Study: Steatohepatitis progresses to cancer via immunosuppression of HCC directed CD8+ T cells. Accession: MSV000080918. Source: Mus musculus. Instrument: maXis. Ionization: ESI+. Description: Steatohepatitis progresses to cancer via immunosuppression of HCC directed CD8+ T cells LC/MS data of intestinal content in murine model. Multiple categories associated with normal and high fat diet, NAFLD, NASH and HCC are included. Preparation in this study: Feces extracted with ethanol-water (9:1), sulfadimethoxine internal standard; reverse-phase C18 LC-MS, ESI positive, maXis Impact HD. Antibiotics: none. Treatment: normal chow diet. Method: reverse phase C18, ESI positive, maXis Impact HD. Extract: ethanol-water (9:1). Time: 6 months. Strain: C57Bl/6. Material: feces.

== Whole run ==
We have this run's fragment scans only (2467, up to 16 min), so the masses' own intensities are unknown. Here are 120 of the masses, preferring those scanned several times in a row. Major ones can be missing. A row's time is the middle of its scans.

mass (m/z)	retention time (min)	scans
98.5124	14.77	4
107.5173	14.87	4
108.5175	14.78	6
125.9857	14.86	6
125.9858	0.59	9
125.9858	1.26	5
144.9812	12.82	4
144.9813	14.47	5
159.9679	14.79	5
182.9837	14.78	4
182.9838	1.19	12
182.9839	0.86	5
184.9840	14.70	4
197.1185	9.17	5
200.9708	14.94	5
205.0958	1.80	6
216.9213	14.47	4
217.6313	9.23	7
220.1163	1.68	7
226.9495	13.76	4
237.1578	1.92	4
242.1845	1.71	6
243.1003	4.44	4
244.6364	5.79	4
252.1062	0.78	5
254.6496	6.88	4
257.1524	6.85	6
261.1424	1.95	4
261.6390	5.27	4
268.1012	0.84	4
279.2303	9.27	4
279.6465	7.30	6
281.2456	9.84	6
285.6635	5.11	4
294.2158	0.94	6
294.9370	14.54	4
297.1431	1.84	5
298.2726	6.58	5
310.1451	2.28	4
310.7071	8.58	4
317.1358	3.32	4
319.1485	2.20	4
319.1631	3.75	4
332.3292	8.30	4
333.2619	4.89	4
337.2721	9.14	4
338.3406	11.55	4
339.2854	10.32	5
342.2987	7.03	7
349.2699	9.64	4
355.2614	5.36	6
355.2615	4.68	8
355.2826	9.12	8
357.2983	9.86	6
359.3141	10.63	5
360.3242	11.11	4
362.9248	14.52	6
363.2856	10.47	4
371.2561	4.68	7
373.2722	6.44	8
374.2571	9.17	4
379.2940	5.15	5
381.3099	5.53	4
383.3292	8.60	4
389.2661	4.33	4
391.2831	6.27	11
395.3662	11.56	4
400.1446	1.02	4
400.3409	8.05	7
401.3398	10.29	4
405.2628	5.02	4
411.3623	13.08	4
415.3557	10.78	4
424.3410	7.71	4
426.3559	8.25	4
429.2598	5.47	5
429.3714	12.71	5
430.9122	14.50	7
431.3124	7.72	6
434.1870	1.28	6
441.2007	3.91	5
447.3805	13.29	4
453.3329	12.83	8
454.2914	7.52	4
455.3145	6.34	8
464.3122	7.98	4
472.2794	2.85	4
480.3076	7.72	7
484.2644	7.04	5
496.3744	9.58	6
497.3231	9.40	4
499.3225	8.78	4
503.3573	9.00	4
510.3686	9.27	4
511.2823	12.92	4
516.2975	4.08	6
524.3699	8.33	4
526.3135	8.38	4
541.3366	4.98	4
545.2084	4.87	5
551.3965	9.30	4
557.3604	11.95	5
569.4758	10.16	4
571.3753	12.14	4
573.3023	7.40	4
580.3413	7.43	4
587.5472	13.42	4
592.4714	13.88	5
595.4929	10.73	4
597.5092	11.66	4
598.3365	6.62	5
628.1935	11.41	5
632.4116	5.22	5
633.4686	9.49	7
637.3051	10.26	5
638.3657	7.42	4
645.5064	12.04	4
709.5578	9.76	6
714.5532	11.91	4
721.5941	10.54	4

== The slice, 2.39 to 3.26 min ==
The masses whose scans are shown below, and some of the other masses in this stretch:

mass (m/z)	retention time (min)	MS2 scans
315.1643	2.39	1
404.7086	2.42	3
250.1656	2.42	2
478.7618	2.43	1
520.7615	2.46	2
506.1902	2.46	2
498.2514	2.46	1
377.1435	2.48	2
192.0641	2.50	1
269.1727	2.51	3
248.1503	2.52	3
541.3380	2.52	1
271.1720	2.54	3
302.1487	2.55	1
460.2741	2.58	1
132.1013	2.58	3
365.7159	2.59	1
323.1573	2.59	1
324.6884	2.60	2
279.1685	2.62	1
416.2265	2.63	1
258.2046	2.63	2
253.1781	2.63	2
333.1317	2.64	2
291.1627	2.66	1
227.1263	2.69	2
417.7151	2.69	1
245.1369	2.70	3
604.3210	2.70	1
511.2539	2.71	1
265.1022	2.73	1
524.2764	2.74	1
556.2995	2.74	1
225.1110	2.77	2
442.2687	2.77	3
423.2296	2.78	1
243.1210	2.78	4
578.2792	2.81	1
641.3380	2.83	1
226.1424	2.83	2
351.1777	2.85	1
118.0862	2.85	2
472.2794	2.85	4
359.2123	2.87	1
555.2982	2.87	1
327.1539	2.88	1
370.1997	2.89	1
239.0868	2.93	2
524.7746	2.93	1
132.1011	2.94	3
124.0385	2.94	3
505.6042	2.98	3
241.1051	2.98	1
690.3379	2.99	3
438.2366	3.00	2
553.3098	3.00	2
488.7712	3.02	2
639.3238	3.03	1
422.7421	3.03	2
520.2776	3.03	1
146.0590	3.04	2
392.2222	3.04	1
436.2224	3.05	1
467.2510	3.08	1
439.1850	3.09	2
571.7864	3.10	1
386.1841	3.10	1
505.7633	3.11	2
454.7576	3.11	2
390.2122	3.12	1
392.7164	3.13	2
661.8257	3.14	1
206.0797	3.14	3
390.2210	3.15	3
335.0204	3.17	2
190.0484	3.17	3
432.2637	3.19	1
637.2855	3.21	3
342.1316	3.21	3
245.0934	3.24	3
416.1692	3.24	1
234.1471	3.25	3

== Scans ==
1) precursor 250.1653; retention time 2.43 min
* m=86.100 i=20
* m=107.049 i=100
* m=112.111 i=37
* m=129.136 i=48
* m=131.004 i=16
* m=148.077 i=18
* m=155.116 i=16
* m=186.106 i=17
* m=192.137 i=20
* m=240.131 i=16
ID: Low-mass fragments fit 112.111 C7H14N+.

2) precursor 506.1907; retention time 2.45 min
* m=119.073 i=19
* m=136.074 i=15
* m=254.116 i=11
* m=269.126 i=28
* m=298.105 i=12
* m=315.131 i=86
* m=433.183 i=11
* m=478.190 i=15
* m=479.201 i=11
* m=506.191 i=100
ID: Ion C27H28N3O7+, likely [M+H]+ of C27H27N3O7; structure open. Class: Carboxylic acids and derivatives.
Candidates for C27H27N3O7 [M+H]+, with the chance of each: 14% NC1Cc2ccc(O)c(c2)Oc2ccc(cc2)CC(C(=O)O)NC(=O)C(Cc2ccc(O)cc2)NC1=O (in silico) | 3% NC1Cc2ccc(cc2)Oc2cc(ccc2O)CC(C(=O)O)N=C(O)C(Cc2ccc(O)cc2)N=C1O (in silico) | 83% other
Peak formulas, by exact mass: 506.191 C27H28N3O7+ precursor | 478.190 C26H28N3O6+ (loss of CO) | 315.131 C17H19N2O4+ (loss of C10H9NO3) | 269.126 C16H17N2O2+ | 254.116 C16H16NO2+ | 136.074 C8H10NO+

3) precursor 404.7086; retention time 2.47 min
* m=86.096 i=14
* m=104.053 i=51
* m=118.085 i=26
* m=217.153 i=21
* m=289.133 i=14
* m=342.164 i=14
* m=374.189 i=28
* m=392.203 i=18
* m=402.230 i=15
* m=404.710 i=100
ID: Low-mass fragments fit 118.085 C5H12NO2+, 86.096 C5H12N+.

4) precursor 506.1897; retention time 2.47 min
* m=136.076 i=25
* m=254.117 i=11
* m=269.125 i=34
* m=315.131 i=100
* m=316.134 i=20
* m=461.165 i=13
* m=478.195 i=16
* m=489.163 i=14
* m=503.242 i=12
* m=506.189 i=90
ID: Ion C27H28N3O7+, likely [M+H]+ of C27H27N3O7; structure open. Class: Carboxylic acids and derivatives. This scan alone may not settle the call.
Candidates for C27H27N3O7 [M+H]+, with the chance of each: 13% NC1Cc2ccc(O)c(c2)Oc2ccc(cc2)CC(C(=O)O)NC(=O)C(Cc2ccc(O)cc2)NC1=O (in silico) | 87% other
Peak formulas, by exact mass: 506.189 C27H28N3O7+ precursor | 489.163 C27H25N2O7+ (loss of NH3) | 478.195 C26H28N3O6+ (loss of CO) | 461.165 C26H25N2O6+ (loss of CH3NO) | 315.131 C17H19N2O4+ (loss of C10H9NO3) | 269.125 C16H17N2O2+ | 254.117 C16H16NO2+ | 136.076 C8H10NO+

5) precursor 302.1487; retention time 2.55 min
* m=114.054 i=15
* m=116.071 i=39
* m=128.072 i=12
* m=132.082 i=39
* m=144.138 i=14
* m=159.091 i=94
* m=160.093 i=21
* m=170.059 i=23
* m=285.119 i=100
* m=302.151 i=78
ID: [M+H]+ of C16H19N3O3: trp-pro, NC(Cc1c[nH]c2ccccc12)C(=O)N1CCCC1C(=O)O, or an isomer much like it. Class: Carboxylic acids and derivatives.
Peak formulas, by exact mass: 302.151 C16H20N3O3+ precursor | 285.119 C16H17N2O3+ (loss of NH3) | 170.059 C11H8NO+ (loss of C5H12N2O2) | 159.091 C10H11N2+ (loss of C6H9NO3) | 132.082 C9H10N+ (loss of C7H10N2O3) | 116.071 C5H10NO2+ (loss of C11H10N2O) | 114.054 C5H8NO2+ (loss of C11H12N2O)

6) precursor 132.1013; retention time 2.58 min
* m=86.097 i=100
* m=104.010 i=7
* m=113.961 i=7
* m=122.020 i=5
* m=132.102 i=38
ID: Ion C6H14NO2+, likely [M+H]+ of C6H13NO2; structure open. Class: Carboxylic acids and derivatives.
Candidates for C6H13NO2 [M+H]+, with the chance of each: 14% Leucine, CC(C)CC(N)C(=O)O | 6% Isoleucine, CCC(C)C(N)C(=O)O | 80% other
Peak formulas, by exact mass: 132.102 C6H14NO2+ precursor | 86.097 C5H12N+ (loss of CH2O2)

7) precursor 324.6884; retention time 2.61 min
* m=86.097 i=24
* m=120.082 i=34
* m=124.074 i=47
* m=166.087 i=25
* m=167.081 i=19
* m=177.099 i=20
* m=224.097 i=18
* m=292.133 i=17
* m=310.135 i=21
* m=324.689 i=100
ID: Low-mass fragments fit 86.097 C5H12N+.

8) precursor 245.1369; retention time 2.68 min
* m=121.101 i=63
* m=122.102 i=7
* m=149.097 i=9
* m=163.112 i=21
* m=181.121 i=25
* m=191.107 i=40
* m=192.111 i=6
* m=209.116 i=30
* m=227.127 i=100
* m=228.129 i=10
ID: Ion C12H21O5+, likely [M+H]+ of C12H20O5; structure open.
Peak formulas, by exact mass: 227.127 C12H19O4+ (loss of H2O) | 209.116 C12H17O3+ (loss of 2 H2O) | 191.107 C12H15O2+ (loss of 3 H2O) | 181.121 C11H17O2+ (loss of CH2O2 + H2O) | 163.112 C11H15O+ | 149.097 C10H13O+ | 121.101 C9H13+ (loss of C3H8O5)

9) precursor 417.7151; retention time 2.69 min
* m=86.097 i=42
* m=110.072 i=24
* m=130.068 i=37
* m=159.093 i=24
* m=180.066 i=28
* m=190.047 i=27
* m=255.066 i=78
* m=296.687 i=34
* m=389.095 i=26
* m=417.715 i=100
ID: Low-mass fragments fit 86.097 C5H12N+.

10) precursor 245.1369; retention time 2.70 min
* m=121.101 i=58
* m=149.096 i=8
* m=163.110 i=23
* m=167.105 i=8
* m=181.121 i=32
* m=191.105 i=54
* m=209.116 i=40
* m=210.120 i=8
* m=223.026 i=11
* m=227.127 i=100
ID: Ion C12H21O5+, likely [M+H]+ of C12H20O5; structure open.
Peak formulas, by exact mass: 227.127 C12H19O4+ (loss of H2O) | 209.116 C12H17O3+ (loss of 2 H2O) | 191.105 C12H15O2+ (loss of 3 H2O) | 181.121 C11H17O2+ (loss of CH2O2 + H2O) | 167.105 C10H15O2+ (loss of C2H6O3) | 163.110 C11H15O+ | 149.096 C10H13O+ | 121.101 C9H13+ (loss of C3H8O5)

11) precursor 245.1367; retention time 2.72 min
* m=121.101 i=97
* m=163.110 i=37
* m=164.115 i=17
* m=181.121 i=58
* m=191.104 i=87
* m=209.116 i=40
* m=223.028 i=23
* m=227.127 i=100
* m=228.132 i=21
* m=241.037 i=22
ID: Composition C12H21O5+; not identified further.
Peak formulas, by exact mass: 227.127 C12H19O4+ (loss of H2O) | 209.116 C12H17O3+ (loss of 2 H2O) | 191.104 C12H15O2+ (loss of 3 H2O) | 181.121 C11H17O2+ (loss of CH2O2 + H2O) | 163.110 C11H15O+ | 121.101 C9H13+ (loss of C3H8O5)

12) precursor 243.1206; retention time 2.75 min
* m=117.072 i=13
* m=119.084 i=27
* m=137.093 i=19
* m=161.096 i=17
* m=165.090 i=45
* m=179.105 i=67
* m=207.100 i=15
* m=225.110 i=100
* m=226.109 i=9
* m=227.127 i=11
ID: Ion C12H19O5+, likely [M+H]+ of C12H18O5; structure open.
Candidates for C12H18O5 [M+H]+, with the chance of each: 10% O=C(O)CCC12CCCCC1(O)OC(=O)CC2 | 9% O=C(O)CCC1(CCC(=O)O)CCCCC1=O | 7% O=C(O)CCCCC1C(=O)CCC1CC(=O)O (in silico) | 5% CC1CCC(CC(=O)O)C(CCC(=O)O)C1=O | 4% 3-[3-(2-carboxyethyl)-2-oxocyclohexyl]propanoic acid, O=C(O)CCC1CCCC(CCC(=O)O)C1=O | 65% other
Peak formulas, by exact mass: 225.110 C12H17O4+ (loss of H2O) | 207.100 C12H15O3+ (loss of 2 H2O) | 179.105 C11H15O2+ (loss of CH2O2 + H2O) | 165.090 C10H13O2+ (loss of C2H6O3) | 161.096 C11H13O+ | 119.084 C9H11+ (loss of C3H8O5)

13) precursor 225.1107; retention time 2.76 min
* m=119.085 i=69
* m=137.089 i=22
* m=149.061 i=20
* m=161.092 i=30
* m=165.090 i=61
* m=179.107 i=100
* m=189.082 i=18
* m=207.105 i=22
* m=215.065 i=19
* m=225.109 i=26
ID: Appears at about the same time as scan 12, and the two masses fit one molecule, C12H18O5, as [M+H]+ there and [M+H-H2O]+ here. So this ion is probably C12H17O4+.
Peak formulas, by exact mass: 225.109 C12H17O4+ precursor | 179.107 C11H15O2+ (loss of CH2O2) | 165.090 C10H13O2+ (loss of C2H4O2) | 119.085 C9H11+ (loss of C3H6O4)

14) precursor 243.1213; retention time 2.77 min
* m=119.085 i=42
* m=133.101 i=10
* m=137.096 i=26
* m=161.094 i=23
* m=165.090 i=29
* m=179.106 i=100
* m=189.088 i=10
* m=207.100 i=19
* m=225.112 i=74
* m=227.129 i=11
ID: Ion C12H19O5+, likely [M+H]+ of C12H18O5; structure open.
Candidates for C12H18O5 [M+H]+, with the chance of each: 10% O=C(O)CCC12CCCCC1(O)OC(=O)CC2 | 9% O=C(O)CCC1(CCC(=O)O)CCCCC1=O | 7% O=C(O)CCCCC1C(=O)CCC1CC(=O)O (in silico) | 5% CC1CCC(CC(=O)O)C(CCC(=O)O)C1=O | 4% 3-[3-(2-carboxyethyl)-2-oxocyclohexyl]propanoic acid, O=C(O)CCC1CCCC(CCC(=O)O)C1=O | 65% other
Peak formulas, by exact mass: 225.112 C12H17O4+ (loss of H2O) | 207.100 C12H15O3+ (loss of 2 H2O) | 189.088 C12H13O2+ (loss of 3 H2O) | 179.106 C11H15O2+ (loss of CH2O2 + H2O) | 165.090 C10H13O2+ (loss of C2H6O3) | 161.094 C11H13O+ | 137.096 C9H13O+ (loss of C3H6O4) | 133.101 C10H13+ (loss of C2H6O5) | 119.085 C9H11+ (loss of C3H8O5)

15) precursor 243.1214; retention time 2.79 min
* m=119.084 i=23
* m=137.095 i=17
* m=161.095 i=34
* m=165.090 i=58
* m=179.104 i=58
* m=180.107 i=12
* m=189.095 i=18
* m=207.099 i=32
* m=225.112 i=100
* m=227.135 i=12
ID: Ion C12H19O5+, likely [M+H]+ of C12H18O5; structure open.
Candidates for C12H18O5 [M+H]+, with the chance of each: 10% O=C(O)CCC12CCCCC1(O)OC(=O)CC2 | 9% O=C(O)CCC1(CCC(=O)O)CCCCC1=O | 7% O=C(O)CCCCC1C(=O)CCC1CC(=O)O (in silico) | 5% CC1CCC(CC(=O)O)C(CCC(=O)O)C1=O | 4% 3-[3-(2-carboxyethyl)-2-oxocyclohexyl]propanoic acid, O=C(O)CCC1CCCC(CCC(=O)O)C1=O | 65% other
Peak formulas, by exact mass: 225.112 C12H17O4+ (loss of H2O) | 207.099 C12H15O3+ (loss of 2 H2O) | 179.104 C11H15O2+ (loss of CH2O2 + H2O) | 165.090 C10H13O2+ (loss of C2H6O3) | 161.095 C11H13O+ | 137.095 C9H13O+ (loss of C3H6O4) | 119.084 C9H11+ (loss of C3H8O5)

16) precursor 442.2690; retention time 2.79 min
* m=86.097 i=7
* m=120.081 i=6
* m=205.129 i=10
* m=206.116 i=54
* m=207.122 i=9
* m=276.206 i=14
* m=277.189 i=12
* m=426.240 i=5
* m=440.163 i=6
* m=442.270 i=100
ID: Ion C25H36N3O4+, likely [M+H]+ of C25H35N3O4; structure open. Class: Phenols. This scan alone may not settle the call.
Candidates for C25H35N3O4 [M+H]+, with the chance of each: 10% NCCCCN(CCCNC(=O)CCc1ccc(O)cc1)C(=O)CCc1ccc(O)cc1 (in silico) | 4% O=C(CCc1ccc(O)cc1)NCCCCNCCCNC(=O)CCc1ccc(O)cc1 (in silico) | 86% other
Peak formulas, by exact mass: 442.270 C25H36N3O4+ precursor | 426.240 C24H32N3O4+ (loss of CH4) | 277.189 C16H25N2O2+ (loss of C9H11NO2) | 276.206 C16H26N3O+ (loss of C9H10O3) | 206.116 C12H16NO2+ | 120.081 C8H10N+ | 86.097 C5H12N+

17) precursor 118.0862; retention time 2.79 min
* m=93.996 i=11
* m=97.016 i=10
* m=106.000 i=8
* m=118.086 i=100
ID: Ion formula probably C5H12NO2+.

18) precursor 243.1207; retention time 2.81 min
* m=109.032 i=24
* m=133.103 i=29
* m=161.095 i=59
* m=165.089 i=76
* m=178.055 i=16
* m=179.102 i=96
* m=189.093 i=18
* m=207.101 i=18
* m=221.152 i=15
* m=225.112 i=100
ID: Losses from the precursor: 2 H2O to 207.101. Ranked ion formulas (unconfirmed): C13H15N4O+, score 0.08.

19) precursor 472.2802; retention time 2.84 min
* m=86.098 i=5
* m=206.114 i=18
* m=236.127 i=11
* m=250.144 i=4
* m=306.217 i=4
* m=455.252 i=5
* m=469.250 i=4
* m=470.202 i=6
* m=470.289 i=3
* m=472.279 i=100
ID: Ion formula probably C21H38N5O7+. This ion alone may not settle the call.
Peak formulas, by exact mass: 472.279 C21H38N5O7+ precursor | 455.252 C21H35N4O7+ (loss of NH3) | 306.217 C17H28N3O2+ (loss of C4H10N2O5) | 250.144 C14H20NO3+ | 236.127 C13H18NO3+

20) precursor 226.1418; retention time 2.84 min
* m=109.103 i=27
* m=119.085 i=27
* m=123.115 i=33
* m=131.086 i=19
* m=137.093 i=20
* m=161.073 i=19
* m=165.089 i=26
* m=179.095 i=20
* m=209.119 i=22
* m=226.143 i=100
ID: Composition C12H20NO3+; not identified further. This scan alone may not settle the call.

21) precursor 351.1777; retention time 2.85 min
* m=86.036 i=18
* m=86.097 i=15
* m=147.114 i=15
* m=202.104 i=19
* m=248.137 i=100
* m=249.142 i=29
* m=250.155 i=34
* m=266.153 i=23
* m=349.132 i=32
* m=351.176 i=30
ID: Low-mass fragments fit 86.097 C5H12N+.

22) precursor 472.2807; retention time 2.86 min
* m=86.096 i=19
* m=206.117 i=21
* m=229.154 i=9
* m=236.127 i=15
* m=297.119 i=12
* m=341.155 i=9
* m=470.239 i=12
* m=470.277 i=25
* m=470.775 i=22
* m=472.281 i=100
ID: Low-mass fragments fit 86.096 C5H12N+.

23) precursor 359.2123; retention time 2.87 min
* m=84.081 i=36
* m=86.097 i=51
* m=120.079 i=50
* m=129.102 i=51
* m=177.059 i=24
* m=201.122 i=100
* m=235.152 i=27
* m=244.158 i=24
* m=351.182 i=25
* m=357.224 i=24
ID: Low-mass fragments fit 86.097 C5H12N+, 84.081 C5H10N+.

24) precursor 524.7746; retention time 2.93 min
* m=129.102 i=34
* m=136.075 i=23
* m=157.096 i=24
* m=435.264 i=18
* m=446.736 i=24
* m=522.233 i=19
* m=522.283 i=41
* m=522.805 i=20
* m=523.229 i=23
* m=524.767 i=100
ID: Unknown.

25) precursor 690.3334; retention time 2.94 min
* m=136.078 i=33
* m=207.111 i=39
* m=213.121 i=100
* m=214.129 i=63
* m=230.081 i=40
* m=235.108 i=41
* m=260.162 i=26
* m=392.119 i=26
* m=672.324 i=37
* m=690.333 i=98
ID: Losses from the precursor: H2O to 672.324. Ranked ion formulas (unconfirmed): C39H46F2N3O6+, score 0.87; C38H48N3O9+, score 0.08. The first would be C39H45F2N3O6 as [M+H]+.

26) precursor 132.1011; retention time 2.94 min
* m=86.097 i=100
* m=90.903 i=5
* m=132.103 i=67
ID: Ion C6H14NO2+, likely [M+H]+ of C6H13NO2; structure open. Class: Carboxylic acids and derivatives. This scan alone may not settle the call.
Candidates for C6H13NO2 [M+H]+, with the chance of each: 10% Leucine, CC(C)CC(N)C(=O)O | 3% Isoleucine, CCC(C)C(N)C(=O)O | 87% other
Peak formulas, by exact mass: 132.103 C6H14NO2+ precursor | 86.097 C5H12N+ (loss of CH2O2)

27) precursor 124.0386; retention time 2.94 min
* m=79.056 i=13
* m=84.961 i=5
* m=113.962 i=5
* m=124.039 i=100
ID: Ion formula probably C6H6NO2+.

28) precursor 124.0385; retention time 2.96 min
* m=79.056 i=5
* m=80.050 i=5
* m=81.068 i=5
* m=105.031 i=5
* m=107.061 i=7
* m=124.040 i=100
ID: Ion C6H6NO2+, likely [M+H]+ of C6H5NO2; structure open.

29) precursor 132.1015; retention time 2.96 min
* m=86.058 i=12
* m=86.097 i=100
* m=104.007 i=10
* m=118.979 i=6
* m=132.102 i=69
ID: Ion C6H14NO2+, likely [M+H]+ of C6H13NO2; structure open. Class: Carboxylic acids and derivatives.
Candidates for C6H13NO2 [M+H]+, with the chance of each: 11% Leucine, CC(C)CC(N)C(=O)O | 3% Isoleucine, CCC(C)C(N)C(=O)O | 86% other
Peak formulas, by exact mass: 132.102 C6H14NO2+ precursor | 86.097 C5H12N+ (loss of CH2O2) | 86.058 C4H8NO+ (loss of C2H6O)

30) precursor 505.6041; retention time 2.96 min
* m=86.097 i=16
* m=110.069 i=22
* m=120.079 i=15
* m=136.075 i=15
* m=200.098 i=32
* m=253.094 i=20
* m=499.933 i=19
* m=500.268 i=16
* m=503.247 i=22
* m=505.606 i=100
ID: Low-mass fragments fit 86.097 C5H12N+.

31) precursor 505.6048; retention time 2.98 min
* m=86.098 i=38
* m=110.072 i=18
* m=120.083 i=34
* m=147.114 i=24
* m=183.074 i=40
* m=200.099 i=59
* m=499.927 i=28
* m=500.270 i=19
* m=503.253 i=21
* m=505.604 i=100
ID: No annotation.

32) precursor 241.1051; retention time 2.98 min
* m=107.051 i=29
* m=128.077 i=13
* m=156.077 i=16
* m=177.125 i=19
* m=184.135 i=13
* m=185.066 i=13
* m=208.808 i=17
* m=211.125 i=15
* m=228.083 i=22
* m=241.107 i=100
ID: Ion formula probably C12H17O5+. This ion alone may not settle the call. Much of the strong signal is not assigned to this ion.

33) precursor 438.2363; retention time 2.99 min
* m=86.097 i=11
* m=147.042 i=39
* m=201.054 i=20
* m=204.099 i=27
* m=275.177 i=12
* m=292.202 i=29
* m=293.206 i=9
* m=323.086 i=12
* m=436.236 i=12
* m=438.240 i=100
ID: [M+H]+ of C25H31N3O4; probably Dicoumaroyl Spermidine, O=C(C=Cc1ccc(O)cc1)NCCCCNCCCNC(=O)C=Cc1ccc(O)cc1 or a near isomer.
Candidates for C25H31N3O4 [M+H]+, with the chance of each: 50% Dicoumaroyl Spermidine, O=C(C=Cc1ccc(O)cc1)NCCCCNCCCNC(=O)C=Cc1ccc(O)cc1 | 18% O=C1CC(c2ccc(O)cc2)NCCCN(C(=O)C=Cc2ccc(O)cc2)CCCCN1 | 32% other
Peak formulas, by exact mass: 438.240 C25H32N3O4+ precursor | 201.054 C12H9O3+ | 147.042 C9H7O2+ | 86.097 C5H12N+

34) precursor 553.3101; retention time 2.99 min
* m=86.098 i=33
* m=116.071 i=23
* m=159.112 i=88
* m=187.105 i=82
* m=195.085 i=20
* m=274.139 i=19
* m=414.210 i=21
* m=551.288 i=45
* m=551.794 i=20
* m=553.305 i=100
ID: Low-mass fragments fit 116.071 C5H10NO2+, 86.098 C5H12N+.

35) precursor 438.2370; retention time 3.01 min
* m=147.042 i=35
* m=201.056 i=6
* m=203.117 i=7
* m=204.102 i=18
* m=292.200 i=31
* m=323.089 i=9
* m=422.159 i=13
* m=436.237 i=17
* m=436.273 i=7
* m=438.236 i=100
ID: Likely Dicoumaroyl Spermidine, O=C(C=Cc1ccc(O)cc1)NCCCCNCCCNC(=O)C=Cc1ccc(O)cc1 (C25H31N3O4, [M+H]+).
Candidates for C25H31N3O4 [M+H]+, with the chance of each: 79% Dicoumaroyl Spermidine, O=C(C=Cc1ccc(O)cc1)NCCCCNCCCNC(=O)C=Cc1ccc(O)cc1 | 21% other
Peak formulas, by exact mass: 438.236 C25H32N3O4+ precursor | 292.200 C16H26N3O2+ (loss of C9H6O2) | 204.102 C12H14NO2+ from *CCCNC(=O)C=Cc1ccc(O)cc1 | 203.117 C12H15N2O+ | 147.042 C9H7O2+ coumaroyl acylium

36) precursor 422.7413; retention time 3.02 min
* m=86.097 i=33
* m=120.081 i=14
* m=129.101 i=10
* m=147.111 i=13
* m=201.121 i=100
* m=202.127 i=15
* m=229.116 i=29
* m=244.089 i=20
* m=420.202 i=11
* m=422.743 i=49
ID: Low-mass fragments fit 86.097 C5H12N+.

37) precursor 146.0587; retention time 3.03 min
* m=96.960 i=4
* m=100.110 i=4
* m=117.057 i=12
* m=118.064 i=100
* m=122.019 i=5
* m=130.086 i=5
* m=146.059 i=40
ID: Composition C9H8NO+; not identified further.
Peak formulas, by exact mass: 146.059 C9H8NO+ precursor | 118.064 C8H8N+ (loss of CO)

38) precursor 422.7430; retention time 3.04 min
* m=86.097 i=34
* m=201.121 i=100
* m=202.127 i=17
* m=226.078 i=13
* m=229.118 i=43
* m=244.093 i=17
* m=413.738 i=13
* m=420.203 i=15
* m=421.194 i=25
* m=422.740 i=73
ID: Low-mass fragments fit 86.097 C5H12N+.

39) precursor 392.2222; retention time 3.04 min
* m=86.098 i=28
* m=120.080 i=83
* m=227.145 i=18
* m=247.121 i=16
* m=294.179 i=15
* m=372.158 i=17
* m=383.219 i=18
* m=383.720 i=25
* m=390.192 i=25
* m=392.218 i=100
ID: Low-mass fragments fit 86.098 C5H12N+.

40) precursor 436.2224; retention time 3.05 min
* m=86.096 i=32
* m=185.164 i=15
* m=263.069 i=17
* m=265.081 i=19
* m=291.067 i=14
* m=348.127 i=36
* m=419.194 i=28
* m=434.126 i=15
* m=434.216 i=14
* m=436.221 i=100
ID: Ion formula probably C25H30N3O4+. This scan alone may not settle the call.
Peak formulas, by exact mass: 419.194 C25H27N2O4+ (loss of NH3) | 291.067 C18H11O4+ (loss of C7H19N3) | 263.069 C17H11O3+ (loss of C8H19N3O) | 185.164 C10H21N2O+ | 86.096 C5H12N+

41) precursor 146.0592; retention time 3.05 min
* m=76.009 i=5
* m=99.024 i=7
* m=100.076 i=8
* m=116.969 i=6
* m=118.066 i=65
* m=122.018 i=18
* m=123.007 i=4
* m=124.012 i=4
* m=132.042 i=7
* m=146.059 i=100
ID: Composition C9H8NO+; not identified further.
Peak formulas, by exact mass: 146.059 C9H8NO+ precursor | 132.042 C8H6NO+ (loss of CH2) | 118.066 C8H8N+ (loss of CO)

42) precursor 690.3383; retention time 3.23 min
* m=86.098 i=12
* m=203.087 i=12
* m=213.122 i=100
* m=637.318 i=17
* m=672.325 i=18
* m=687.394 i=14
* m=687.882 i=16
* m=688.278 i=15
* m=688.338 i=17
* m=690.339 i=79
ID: Losses from the precursor: H2O to 672.325.

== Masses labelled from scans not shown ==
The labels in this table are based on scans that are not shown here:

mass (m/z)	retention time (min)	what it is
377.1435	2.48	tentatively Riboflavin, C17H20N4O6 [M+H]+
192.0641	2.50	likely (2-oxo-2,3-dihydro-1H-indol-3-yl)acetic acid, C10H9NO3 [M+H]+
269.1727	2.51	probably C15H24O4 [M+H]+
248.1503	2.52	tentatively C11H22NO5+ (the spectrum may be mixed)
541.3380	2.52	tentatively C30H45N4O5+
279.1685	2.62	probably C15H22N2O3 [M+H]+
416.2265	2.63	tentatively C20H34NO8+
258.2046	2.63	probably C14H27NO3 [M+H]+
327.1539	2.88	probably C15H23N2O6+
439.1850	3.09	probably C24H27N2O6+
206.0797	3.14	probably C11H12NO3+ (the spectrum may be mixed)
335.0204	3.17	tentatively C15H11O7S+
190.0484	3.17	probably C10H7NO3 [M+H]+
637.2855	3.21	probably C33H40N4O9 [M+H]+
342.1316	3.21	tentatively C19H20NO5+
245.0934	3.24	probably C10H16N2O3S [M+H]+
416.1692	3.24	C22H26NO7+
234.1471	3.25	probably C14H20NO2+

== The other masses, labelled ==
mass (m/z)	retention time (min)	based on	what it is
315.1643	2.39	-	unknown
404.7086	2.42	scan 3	unknown
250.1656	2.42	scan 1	unknown
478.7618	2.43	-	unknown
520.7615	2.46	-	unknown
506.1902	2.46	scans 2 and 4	probably C27H27N3O7 [M+H]+
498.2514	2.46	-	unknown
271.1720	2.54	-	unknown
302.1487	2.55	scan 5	trp-pro or an isomer, C16H19N3O3 [M+H]+
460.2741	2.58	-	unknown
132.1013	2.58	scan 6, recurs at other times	probably C6H13NO2 [M+H]+ (perhaps background, or a peak's tail)
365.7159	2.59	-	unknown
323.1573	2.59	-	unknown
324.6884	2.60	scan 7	unknown
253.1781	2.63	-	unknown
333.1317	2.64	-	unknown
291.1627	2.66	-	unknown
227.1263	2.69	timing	probably [M+H-H2O]+ of the molecule that gives 245.1369 (C12H20O5)
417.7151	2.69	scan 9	unknown
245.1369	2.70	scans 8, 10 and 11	probably C12H20O5 [M+H]+
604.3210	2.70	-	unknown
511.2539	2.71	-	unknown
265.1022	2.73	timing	probably [M+Na]+ of the molecule that gives 243.1210 (C12H18O5)
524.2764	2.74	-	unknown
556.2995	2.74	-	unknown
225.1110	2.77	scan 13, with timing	probably [M+H-H2O]+ of the molecule that gives 243.1210 (C12H18O5)
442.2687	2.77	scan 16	probably C25H35N3O4 [M+H]+
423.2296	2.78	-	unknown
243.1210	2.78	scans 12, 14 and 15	probably C12H18O5 [M+H]+
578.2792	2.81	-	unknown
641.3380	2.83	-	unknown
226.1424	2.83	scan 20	probably C12H20NO3+
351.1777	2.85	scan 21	unknown
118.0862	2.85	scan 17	tentatively C5H12NO2+
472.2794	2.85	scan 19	tentatively C21H38N5O7+
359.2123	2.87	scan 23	unknown
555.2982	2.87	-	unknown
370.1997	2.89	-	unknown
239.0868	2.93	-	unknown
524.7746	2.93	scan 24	unknown
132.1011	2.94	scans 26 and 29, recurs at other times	probably C6H13NO2 [M+H]+ (perhaps background, or a peak's tail)
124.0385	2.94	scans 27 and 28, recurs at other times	probably C6H5NO2 [M+H]+ (perhaps background, or a peak's tail)
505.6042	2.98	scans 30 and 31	unknown
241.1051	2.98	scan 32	tentatively C12H17O5+ (the spectrum may be mixed)
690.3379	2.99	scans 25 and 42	unknown
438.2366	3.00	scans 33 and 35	likely Dicoumaroyl Spermidine or an isomer, C25H31N3O4 [M+H]+
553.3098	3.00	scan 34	unknown
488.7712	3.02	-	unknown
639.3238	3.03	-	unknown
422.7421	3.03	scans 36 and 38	unknown
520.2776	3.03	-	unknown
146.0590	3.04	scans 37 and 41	C9H8NO+
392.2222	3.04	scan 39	unknown
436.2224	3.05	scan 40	tentatively C25H30N3O4+
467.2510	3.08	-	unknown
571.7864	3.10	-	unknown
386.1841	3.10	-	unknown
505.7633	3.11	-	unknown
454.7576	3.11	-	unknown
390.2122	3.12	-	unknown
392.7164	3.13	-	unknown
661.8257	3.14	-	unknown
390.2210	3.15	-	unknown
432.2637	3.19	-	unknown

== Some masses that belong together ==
- At 2.70 min, 2 masses probably come from one molecule, C12H20O5: 245.1369 [M+H]+ and 227.1263 [M+H-H2O]+.
- At 2.78 min, 3 masses probably come from one molecule, C12H18O5: 243.1210 [M+H]+, 265.1022 [M+Na]+ and 225.1110 [M+H-H2O]+.